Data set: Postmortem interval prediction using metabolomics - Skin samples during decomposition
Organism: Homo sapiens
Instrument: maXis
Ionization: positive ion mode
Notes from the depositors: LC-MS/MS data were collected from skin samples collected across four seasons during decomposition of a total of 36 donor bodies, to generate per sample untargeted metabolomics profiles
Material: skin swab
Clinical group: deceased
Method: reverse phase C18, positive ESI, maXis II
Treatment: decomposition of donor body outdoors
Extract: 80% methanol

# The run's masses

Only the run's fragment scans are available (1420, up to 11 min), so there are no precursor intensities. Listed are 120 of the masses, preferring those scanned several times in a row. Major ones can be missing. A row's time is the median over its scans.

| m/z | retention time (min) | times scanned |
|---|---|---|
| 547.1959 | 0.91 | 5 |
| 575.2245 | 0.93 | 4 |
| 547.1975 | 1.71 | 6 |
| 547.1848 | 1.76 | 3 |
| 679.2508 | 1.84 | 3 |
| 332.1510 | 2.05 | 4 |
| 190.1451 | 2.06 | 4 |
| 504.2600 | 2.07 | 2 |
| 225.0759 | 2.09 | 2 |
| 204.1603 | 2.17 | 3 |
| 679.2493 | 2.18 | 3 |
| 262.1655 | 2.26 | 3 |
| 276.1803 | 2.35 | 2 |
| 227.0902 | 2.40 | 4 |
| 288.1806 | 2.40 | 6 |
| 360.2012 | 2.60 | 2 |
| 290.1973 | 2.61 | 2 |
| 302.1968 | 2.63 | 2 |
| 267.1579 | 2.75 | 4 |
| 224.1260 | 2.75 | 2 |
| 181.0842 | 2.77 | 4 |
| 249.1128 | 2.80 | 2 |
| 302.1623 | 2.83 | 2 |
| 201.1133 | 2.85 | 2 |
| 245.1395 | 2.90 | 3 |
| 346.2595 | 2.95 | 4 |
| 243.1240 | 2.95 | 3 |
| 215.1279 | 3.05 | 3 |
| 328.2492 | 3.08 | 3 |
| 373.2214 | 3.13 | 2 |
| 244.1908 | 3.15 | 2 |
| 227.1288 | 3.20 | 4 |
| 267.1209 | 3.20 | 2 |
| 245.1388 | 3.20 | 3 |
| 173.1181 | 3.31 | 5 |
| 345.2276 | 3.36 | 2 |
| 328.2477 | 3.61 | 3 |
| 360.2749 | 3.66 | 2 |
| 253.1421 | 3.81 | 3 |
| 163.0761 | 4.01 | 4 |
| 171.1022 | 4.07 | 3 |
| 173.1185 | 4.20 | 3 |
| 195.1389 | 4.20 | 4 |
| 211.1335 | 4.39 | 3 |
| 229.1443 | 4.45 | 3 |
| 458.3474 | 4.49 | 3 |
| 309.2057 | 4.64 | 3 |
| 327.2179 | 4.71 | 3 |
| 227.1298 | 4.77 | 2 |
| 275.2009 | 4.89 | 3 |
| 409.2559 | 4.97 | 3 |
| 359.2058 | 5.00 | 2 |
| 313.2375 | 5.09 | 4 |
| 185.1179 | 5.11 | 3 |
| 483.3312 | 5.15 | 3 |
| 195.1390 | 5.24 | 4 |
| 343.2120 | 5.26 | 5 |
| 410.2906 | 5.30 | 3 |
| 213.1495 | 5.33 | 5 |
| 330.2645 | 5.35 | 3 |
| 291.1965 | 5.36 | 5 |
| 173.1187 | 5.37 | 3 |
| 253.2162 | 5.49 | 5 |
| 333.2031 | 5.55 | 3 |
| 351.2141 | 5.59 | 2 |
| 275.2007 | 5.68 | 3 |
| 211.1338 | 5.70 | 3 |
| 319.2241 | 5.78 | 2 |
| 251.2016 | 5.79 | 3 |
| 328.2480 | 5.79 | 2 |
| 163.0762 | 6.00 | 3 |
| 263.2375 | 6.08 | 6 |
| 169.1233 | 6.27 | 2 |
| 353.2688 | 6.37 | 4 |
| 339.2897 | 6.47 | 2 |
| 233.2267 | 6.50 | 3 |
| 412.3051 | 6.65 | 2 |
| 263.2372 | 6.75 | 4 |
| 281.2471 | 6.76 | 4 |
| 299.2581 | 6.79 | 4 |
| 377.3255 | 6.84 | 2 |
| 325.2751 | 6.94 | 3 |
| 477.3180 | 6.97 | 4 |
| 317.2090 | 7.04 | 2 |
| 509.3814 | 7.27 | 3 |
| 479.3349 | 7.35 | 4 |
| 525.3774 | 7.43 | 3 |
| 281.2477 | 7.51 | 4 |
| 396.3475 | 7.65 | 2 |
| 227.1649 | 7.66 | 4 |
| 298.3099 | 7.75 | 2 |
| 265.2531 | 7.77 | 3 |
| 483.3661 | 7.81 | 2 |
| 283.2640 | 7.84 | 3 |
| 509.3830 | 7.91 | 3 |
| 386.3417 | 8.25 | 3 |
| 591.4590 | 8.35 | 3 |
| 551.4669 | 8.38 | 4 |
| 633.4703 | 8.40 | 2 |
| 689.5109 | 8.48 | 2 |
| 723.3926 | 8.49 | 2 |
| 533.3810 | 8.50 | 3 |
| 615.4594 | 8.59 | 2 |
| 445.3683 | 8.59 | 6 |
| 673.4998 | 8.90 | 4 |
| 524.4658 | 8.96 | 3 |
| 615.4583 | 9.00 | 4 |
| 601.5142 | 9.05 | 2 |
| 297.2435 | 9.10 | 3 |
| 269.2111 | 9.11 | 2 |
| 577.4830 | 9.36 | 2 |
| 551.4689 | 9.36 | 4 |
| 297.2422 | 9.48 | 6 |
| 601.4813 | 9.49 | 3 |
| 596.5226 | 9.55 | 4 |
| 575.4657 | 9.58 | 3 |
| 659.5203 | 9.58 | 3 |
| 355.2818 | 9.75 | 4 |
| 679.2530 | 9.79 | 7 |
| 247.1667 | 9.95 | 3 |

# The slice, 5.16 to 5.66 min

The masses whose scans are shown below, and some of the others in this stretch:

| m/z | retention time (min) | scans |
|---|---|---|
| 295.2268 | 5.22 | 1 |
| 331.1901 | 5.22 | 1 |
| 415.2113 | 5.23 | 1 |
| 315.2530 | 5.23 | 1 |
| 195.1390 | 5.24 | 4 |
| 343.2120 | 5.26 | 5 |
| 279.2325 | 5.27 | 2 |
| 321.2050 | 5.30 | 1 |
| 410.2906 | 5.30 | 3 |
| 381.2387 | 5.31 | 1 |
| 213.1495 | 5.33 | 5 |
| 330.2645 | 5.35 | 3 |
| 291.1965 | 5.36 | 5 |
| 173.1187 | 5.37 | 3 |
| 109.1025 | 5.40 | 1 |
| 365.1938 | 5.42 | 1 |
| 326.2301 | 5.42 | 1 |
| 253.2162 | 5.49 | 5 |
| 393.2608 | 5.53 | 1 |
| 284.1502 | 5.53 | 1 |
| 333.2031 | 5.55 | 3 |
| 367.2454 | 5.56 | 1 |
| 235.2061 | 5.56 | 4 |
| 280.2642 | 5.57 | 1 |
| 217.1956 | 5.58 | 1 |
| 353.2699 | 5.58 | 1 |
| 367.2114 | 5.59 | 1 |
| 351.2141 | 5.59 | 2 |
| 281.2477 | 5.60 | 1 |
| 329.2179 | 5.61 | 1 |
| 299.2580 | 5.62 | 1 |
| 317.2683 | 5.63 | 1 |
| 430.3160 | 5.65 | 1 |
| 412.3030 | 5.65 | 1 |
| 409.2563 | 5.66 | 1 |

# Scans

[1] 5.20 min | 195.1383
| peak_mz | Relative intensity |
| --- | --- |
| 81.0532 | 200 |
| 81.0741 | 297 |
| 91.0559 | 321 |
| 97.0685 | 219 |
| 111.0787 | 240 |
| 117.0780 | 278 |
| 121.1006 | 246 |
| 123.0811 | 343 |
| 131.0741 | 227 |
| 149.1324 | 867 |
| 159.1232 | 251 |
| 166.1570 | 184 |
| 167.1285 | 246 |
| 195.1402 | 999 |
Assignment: C12H19O2+; most likely C12H18O2 as [M+H]+. No structure assigned.

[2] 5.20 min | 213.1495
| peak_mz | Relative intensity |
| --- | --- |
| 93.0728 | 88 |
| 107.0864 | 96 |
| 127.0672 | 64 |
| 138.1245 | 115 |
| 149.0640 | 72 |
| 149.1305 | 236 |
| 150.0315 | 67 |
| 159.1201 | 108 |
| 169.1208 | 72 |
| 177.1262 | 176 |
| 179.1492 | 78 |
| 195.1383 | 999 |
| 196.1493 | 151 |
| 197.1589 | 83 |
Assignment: Ion formula probably C12H21O3+. (p = 0.85).
Assigned peaks:
- 195.1383 = C12H19O2+ loss of H2O
- 177.1262 = C12H17O+ loss of 2 H2O
- 169.1208 = C10H17O2+ loss of C2H4O
- 107.0864 = C8H11+

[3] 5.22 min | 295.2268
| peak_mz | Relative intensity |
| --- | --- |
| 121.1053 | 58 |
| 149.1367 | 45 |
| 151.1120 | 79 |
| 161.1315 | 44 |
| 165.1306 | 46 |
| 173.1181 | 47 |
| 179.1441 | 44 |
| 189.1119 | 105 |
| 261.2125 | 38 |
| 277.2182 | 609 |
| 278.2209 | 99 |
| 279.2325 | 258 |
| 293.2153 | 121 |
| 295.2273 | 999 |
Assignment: The ion is C18H31O3+. (p = 1.00).
Assigned peaks:
- 295.2273 = C18H31O3+ precursor
- 277.2182 = C18H29O2+ loss of H2O
- 179.1441 = C12H19O+
- 173.1181 = C9H17O3+
- 161.1315 = C12H17+
- 151.1120 = C10H15O+

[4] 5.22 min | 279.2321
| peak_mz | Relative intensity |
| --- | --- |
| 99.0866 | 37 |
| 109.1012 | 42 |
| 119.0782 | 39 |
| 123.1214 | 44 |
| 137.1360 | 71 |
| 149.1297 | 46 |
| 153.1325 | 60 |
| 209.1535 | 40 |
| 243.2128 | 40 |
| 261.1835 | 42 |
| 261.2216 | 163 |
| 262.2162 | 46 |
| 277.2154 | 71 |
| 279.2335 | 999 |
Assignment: Ion formula probably C18H31O2+.

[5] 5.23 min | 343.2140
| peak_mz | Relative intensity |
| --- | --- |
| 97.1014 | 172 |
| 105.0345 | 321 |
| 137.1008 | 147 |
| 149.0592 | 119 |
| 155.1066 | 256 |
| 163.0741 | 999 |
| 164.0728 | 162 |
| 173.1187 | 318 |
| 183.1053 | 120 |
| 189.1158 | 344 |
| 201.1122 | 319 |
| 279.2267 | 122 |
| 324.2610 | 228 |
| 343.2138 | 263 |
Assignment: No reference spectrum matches. Formula: undetermined. Small ions: 97.1014 C7H13+.

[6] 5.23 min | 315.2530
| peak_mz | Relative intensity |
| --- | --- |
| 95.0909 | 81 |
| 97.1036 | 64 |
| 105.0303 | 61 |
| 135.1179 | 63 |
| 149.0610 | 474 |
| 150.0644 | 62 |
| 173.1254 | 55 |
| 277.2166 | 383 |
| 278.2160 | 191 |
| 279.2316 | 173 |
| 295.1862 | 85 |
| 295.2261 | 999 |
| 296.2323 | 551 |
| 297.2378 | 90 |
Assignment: Ion formula probably C18H35O4+.

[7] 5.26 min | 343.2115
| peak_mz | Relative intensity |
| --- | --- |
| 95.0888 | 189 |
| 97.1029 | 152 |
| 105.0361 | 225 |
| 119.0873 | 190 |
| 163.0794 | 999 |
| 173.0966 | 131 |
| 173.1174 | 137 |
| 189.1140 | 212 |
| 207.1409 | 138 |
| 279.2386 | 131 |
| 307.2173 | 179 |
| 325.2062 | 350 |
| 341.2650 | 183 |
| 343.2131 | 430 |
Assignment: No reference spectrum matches. Formula: undetermined. Small ions: 97.1029 C7H13+.

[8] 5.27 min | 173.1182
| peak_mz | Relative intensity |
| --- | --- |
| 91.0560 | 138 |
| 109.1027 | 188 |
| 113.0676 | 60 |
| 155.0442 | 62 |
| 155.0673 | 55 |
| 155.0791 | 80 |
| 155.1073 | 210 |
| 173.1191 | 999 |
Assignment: Ion formula probably C9H17O3+. A better scan would help confirm this. (p = 0.77).
Assigned peaks:
- 173.1191 = C9H17O3+ precursor
- 155.1073 = C9H15O2+ loss of H2O
- 109.1027 = C8H13+ loss of CH2O2 + H2O
- 91.0560 = C7H7+

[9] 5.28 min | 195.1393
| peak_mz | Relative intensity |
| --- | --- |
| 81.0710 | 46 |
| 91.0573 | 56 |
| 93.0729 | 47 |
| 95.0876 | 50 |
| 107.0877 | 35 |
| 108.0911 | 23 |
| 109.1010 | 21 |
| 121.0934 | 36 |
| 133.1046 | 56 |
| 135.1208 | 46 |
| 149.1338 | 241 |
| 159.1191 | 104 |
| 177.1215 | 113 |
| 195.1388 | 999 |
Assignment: The ion is C12H19O2+. A better scan would help confirm this.

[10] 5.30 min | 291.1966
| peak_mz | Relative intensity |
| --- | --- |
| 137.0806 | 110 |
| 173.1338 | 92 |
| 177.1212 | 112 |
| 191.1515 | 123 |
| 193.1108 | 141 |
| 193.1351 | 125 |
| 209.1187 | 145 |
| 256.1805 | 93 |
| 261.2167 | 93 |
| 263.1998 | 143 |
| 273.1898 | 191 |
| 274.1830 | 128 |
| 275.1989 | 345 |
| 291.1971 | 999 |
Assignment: The ion is C18H27O3+. A better scan would help confirm this.

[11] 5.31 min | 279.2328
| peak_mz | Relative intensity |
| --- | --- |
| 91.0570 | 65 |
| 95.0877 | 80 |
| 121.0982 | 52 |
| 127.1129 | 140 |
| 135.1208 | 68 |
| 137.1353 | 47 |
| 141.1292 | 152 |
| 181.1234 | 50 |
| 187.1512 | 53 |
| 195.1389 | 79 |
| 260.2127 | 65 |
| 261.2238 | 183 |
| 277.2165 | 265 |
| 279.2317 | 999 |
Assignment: Ion formula probably C18H31O2+.

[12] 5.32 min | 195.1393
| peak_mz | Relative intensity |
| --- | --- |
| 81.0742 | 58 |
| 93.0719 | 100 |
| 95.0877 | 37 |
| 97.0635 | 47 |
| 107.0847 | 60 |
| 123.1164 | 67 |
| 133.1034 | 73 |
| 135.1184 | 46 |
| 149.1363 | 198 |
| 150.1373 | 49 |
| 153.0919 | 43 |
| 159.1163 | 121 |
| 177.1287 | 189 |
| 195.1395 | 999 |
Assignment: The ion is C12H19O2+. A better scan would help confirm this.

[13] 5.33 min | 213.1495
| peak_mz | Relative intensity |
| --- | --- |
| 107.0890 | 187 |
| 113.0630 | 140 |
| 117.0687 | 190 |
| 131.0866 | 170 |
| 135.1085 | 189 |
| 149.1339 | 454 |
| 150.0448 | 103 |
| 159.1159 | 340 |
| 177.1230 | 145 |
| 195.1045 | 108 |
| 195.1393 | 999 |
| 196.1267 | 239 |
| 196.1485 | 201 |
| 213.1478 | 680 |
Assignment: Ion formula probably C12H21O3+. (p = 0.66).
Assigned peaks:
- 213.1478 = C12H21O3+ precursor
- 195.1393 = C12H19O2+ loss of H2O
- 159.1159 = C12H15+ loss of 3 H2O
- 149.1339 = C11H17+ loss of CH2O2 + H2O
- 131.0866 = C10H11+
- 117.0687 = C9H9+

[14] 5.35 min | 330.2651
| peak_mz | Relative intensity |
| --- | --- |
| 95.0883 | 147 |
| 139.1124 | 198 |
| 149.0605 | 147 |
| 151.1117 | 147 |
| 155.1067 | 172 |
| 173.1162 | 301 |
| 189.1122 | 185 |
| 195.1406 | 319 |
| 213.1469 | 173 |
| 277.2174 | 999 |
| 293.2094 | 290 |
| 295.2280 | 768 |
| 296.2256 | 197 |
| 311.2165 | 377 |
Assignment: Ion formula probably C18H36NO4+. (p = 0.78).
Assigned peaks:
- 295.2280 = C18H31O3+ loss of H2O + NH3
- 277.2174 = C18H29O2+ loss of 2 H2O + NH3
- 213.1469 = C12H21O3+
- 189.1122 = C9H17O4+
- 173.1162 = C9H17O3+
- 155.1067 = C9H15O2+
- 151.1117 = C10H15O+
- 149.0605 = C9H9O2+
- 139.1124 = C9H15O+

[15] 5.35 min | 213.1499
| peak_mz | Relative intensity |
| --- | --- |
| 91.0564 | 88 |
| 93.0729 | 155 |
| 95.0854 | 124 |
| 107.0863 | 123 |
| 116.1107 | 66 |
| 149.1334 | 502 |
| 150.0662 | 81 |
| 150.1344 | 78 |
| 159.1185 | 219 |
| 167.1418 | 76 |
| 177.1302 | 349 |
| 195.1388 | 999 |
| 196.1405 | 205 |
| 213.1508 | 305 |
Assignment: C12H21O3+; most likely C12H20O3 as [M+H]+. No structure assigned. (p = 0.81).
Structure candidates, most likely first:
- Dodecanedioic acid, O=C(O)CCCCCCCCCCC(=O)O as [M+H-H2O]+, p=0.17
- oxacyclotridecane-2,9-dione, O=C1CCCCCCC(=O)OCCCC1 as [M+H]+, p=0.05
- none of these, p=0.78
Assigned peaks:
- 213.1508 = C12H21O3+ precursor
- 195.1388 = C12H19O2+ loss of H2O
- 167.1418 = C11H19O+ loss of CH2O2
- 159.1185 = C12H15+ loss of 3 H2O
- 149.1334 = C11H17+ loss of CH2O2 + H2O
- 107.0863 = C8H11+
- 95.0854 = C7H11+

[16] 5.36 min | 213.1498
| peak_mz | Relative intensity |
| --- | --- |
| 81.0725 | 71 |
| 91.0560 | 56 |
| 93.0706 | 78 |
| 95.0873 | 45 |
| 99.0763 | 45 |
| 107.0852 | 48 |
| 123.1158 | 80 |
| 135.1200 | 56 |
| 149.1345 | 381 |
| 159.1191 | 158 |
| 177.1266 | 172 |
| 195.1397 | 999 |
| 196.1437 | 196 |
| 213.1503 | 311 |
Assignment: C12H21O3+; most likely C12H20O3 as [M+H]+. No structure assigned. A better scan would help confirm this. (p = 0.72).
Assigned peaks:
- 213.1503 = C12H21O3+ precursor
- 195.1397 = C12H19O2+ loss of H2O
- 177.1266 = C12H17O+ loss of 2 H2O
- 123.1158 = C9H15+ loss of C3H6O3
- 107.0852 = C8H11+
- 95.0873 = C7H11+
- 93.0706 = C7H9+
- 91.0560 = C7H7+

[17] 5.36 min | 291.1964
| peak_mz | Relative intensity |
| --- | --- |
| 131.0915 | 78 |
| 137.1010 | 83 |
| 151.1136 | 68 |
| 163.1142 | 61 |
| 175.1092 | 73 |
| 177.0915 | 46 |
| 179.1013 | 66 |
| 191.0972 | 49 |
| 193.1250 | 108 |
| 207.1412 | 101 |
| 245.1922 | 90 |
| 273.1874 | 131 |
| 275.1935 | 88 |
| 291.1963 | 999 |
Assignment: Ion formula probably C18H27O3+.

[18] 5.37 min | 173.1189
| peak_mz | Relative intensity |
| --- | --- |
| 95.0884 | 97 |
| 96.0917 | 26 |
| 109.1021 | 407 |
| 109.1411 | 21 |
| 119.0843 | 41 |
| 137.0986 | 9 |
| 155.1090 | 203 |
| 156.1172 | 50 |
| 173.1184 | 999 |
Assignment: C9H17O3+; most likely C9H16O3 as [M+H]+. No structure assigned. A better scan would help confirm this. (p = 0.74).
Assigned peaks:
- 173.1184 = C9H17O3+ precursor
- 119.0843 = C9H11+ loss of 3 H2O
- 109.1021 = C8H13+ loss of CH2O2 + H2O

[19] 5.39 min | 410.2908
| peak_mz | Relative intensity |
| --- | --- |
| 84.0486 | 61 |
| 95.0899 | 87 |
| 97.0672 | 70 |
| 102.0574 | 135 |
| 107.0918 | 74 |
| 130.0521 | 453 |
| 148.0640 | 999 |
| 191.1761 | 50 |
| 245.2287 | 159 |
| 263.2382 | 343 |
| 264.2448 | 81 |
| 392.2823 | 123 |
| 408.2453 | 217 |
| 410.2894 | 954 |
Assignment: The ion is C23H40NO5+. A better scan would help confirm this. Much of the strong signal is not assigned to this ion.

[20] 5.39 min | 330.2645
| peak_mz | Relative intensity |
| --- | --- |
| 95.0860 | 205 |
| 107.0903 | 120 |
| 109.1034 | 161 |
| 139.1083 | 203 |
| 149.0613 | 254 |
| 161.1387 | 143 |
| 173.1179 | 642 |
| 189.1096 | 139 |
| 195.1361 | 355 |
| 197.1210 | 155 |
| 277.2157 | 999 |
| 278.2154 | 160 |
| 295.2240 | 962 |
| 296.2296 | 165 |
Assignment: C18H36NO4+; most likely C18H32O4 as [M+NH4]+. No structure assigned. (p = 0.76).
Assigned peaks:
- 295.2240 = C18H31O3+ loss of H2O + NH3
- 277.2157 = C18H29O2+ loss of 2 H2O + NH3
- 173.1179 = C9H17O3+
- 149.0613 = C9H9O2+
- 95.0860 = C7H11+

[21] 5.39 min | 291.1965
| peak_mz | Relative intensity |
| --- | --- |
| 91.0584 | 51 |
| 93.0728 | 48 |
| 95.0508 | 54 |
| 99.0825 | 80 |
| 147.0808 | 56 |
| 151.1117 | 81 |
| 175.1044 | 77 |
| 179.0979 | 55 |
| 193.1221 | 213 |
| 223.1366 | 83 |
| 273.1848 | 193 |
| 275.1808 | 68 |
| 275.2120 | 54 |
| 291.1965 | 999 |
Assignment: Ion formula probably C18H27O3+.

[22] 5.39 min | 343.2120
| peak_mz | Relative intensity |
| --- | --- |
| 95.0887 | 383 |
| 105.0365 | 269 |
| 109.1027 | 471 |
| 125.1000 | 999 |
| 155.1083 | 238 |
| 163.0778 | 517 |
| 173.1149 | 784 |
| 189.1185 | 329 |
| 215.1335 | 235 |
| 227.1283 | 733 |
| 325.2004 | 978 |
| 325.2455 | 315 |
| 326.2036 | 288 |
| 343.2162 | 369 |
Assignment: Ion formula probably C18H31O6+. Much of the strong signal is not assigned to this ion.

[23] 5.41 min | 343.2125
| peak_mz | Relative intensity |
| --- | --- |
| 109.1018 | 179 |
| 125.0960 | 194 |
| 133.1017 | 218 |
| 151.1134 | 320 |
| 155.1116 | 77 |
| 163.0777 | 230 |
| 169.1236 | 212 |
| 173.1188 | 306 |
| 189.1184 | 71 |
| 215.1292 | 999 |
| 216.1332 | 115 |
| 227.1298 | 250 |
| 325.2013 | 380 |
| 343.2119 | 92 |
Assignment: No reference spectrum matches. Ranked ion formulas (unconfirmed): C18H31O6+, score 0.83. If C18H31O6+: fragment formulas: 325.2013 C18H29O5+, 227.1298 C12H19O4+, 215.1292 C11H19O4+, 173.1188 C9H17O3+, 169.1236 C10H17O2+, 151.1134 C10H15O+, 133.1017 C10H13+, 125.0960 C8H13O+, 109.1018 C8H13+. Precursor loses H2O to 325.2013.

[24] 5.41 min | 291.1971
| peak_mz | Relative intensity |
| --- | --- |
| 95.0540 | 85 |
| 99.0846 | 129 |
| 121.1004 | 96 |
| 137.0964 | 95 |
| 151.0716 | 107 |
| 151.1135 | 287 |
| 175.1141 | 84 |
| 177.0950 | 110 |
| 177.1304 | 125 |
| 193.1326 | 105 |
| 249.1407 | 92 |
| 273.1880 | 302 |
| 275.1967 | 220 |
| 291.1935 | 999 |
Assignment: Ion formula probably C18H27O3+. A better scan would help confirm this.

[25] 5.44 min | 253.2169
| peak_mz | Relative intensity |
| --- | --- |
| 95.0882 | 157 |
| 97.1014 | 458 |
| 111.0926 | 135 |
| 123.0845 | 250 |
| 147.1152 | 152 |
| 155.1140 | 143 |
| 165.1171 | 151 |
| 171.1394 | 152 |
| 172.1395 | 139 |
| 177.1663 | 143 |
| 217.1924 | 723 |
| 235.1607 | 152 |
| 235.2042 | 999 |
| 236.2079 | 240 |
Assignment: Ion formula probably C16H29O2+.

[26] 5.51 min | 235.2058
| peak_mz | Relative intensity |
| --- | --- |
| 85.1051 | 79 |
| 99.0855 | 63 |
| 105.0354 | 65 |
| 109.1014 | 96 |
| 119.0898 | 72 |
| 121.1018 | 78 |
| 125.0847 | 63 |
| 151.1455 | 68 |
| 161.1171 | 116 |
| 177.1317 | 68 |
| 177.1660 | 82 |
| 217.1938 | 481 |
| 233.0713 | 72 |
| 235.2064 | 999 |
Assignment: Ion formula probably C16H27O+.

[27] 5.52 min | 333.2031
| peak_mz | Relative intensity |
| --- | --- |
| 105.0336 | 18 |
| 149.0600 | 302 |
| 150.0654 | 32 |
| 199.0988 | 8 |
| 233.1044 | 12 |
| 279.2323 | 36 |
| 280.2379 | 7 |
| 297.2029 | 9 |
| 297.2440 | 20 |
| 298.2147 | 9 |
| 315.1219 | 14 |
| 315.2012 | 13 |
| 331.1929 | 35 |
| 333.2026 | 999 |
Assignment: Ion formula probably C20H29O4+. A better scan would help confirm this. (p = 0.75).
Assigned peaks:
- 333.2026 = C20H29O4+ precursor
- 149.0600 = C9H9O2+
- 105.0336 = C7H5O+

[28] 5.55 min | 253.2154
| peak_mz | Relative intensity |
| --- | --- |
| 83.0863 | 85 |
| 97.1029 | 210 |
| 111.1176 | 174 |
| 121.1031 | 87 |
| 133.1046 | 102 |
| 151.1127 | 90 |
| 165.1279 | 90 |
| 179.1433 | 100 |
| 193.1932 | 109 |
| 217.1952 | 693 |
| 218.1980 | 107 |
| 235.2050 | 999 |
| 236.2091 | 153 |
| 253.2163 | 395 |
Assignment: The ion is C16H29O2+. (p = 0.99).
Assigned peaks:
- 253.2163 = C16H29O2+ precursor
- 235.2050 = C16H27O+ loss of H2O
- 217.1952 = C16H25+ loss of 2 H2O
- 193.1932 = C14H25+ loss of C2H4O2
- 179.1433 = C12H19O+ loss of C4H10O
- 165.1279 = C11H17O+ loss of C5H12O
- 151.1127 = C10H15O+
- 111.1176 = C8H15+
- 97.1029 = C7H13+
- 83.0863 = C6H11+

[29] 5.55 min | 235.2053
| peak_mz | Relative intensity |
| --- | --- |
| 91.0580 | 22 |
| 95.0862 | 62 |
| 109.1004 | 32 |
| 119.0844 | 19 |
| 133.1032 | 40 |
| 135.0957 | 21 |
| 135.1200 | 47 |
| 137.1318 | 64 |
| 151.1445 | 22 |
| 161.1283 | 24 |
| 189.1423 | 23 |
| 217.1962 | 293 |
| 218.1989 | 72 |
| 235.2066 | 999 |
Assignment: The ion is C16H27O+. (p = 0.95).
Assigned peaks:
- 235.2066 = C16H27O+ precursor
- 217.1962 = C16H25+ loss of H2O
- 137.1318 = C10H17+ loss of C6H10O
- 119.0844 = C9H11+
- 109.1004 = C8H13+
- 95.0862 = C7H11+

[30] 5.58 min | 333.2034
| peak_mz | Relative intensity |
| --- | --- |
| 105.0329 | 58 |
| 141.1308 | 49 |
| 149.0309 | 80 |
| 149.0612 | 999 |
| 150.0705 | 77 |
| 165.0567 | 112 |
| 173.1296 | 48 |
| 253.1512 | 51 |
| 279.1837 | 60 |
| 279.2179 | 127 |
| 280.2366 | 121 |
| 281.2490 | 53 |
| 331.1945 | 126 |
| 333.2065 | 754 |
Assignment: Ion formula probably C20H29O4+. A better scan would help confirm this. (p = 0.76).
Assigned peaks:
- 333.2065 = C20H29O4+ precursor
- 149.0612 = C9H9O2+
- 105.0329 = C7H5O+

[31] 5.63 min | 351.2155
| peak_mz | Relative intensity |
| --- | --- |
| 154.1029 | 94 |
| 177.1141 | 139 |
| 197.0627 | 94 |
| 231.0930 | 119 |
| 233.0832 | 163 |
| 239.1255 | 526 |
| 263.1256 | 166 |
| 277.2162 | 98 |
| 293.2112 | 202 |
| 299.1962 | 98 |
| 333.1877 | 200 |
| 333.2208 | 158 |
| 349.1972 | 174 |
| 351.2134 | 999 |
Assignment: Ion formula probably C20H31O5+.

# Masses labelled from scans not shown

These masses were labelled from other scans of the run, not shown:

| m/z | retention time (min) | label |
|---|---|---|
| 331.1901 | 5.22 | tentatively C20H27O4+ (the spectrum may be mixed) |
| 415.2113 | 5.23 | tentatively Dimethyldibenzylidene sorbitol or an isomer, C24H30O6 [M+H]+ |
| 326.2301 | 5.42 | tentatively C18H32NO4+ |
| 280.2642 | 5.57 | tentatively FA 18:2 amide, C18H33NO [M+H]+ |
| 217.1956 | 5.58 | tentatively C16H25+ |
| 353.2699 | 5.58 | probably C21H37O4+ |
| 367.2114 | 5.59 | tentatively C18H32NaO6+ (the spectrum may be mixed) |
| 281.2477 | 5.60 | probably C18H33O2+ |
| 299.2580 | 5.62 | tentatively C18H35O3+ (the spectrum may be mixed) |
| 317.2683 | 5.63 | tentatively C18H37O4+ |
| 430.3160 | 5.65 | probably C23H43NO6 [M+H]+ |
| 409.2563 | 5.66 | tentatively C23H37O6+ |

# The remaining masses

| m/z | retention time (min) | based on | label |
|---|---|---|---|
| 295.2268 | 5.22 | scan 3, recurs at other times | C18H31O3+ (perhaps background, or a peak's tail) |
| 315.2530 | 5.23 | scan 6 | tentatively C18H35O4+ |
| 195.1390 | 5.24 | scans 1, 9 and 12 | probably C12H18O2 [M+H]+ |
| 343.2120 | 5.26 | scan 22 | tentatively C18H31O6+ (the spectrum may be mixed) |
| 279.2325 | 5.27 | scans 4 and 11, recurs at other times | tentatively C18H31O2+ (perhaps background, or a peak's tail) |
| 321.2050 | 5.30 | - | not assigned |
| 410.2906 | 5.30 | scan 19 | probably C23H40NO5+ (the spectrum may be mixed) |
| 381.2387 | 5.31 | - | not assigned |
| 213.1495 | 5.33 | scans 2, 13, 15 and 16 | probably C12H20O3 [M+H]+ |
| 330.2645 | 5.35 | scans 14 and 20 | probably C18H32O4 [M+NH4]+ |
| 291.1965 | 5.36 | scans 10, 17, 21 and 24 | probably C18H27O3+ |
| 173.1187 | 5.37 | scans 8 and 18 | probably C9H16O3 [M+H]+ |
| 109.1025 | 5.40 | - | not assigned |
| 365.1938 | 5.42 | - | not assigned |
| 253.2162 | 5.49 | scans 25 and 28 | tentatively C16H29O2+ |
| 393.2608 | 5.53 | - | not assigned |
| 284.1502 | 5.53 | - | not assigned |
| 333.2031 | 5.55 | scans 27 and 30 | tentatively C20H29O4+ |
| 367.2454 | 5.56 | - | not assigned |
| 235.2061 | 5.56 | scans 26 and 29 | tentatively C16H27O+ |
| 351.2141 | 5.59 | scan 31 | tentatively C20H31O5+ |
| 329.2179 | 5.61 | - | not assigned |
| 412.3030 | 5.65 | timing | probably [M+H-H2O]+ of the molecule that gives 430.3160 (C23H43NO6) |

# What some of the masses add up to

- At 5.65 min, 2 masses probably come from one molecule, C23H43NO6: 430.3160 [M+H]+ and 412.3030 [M+H-H2O]+.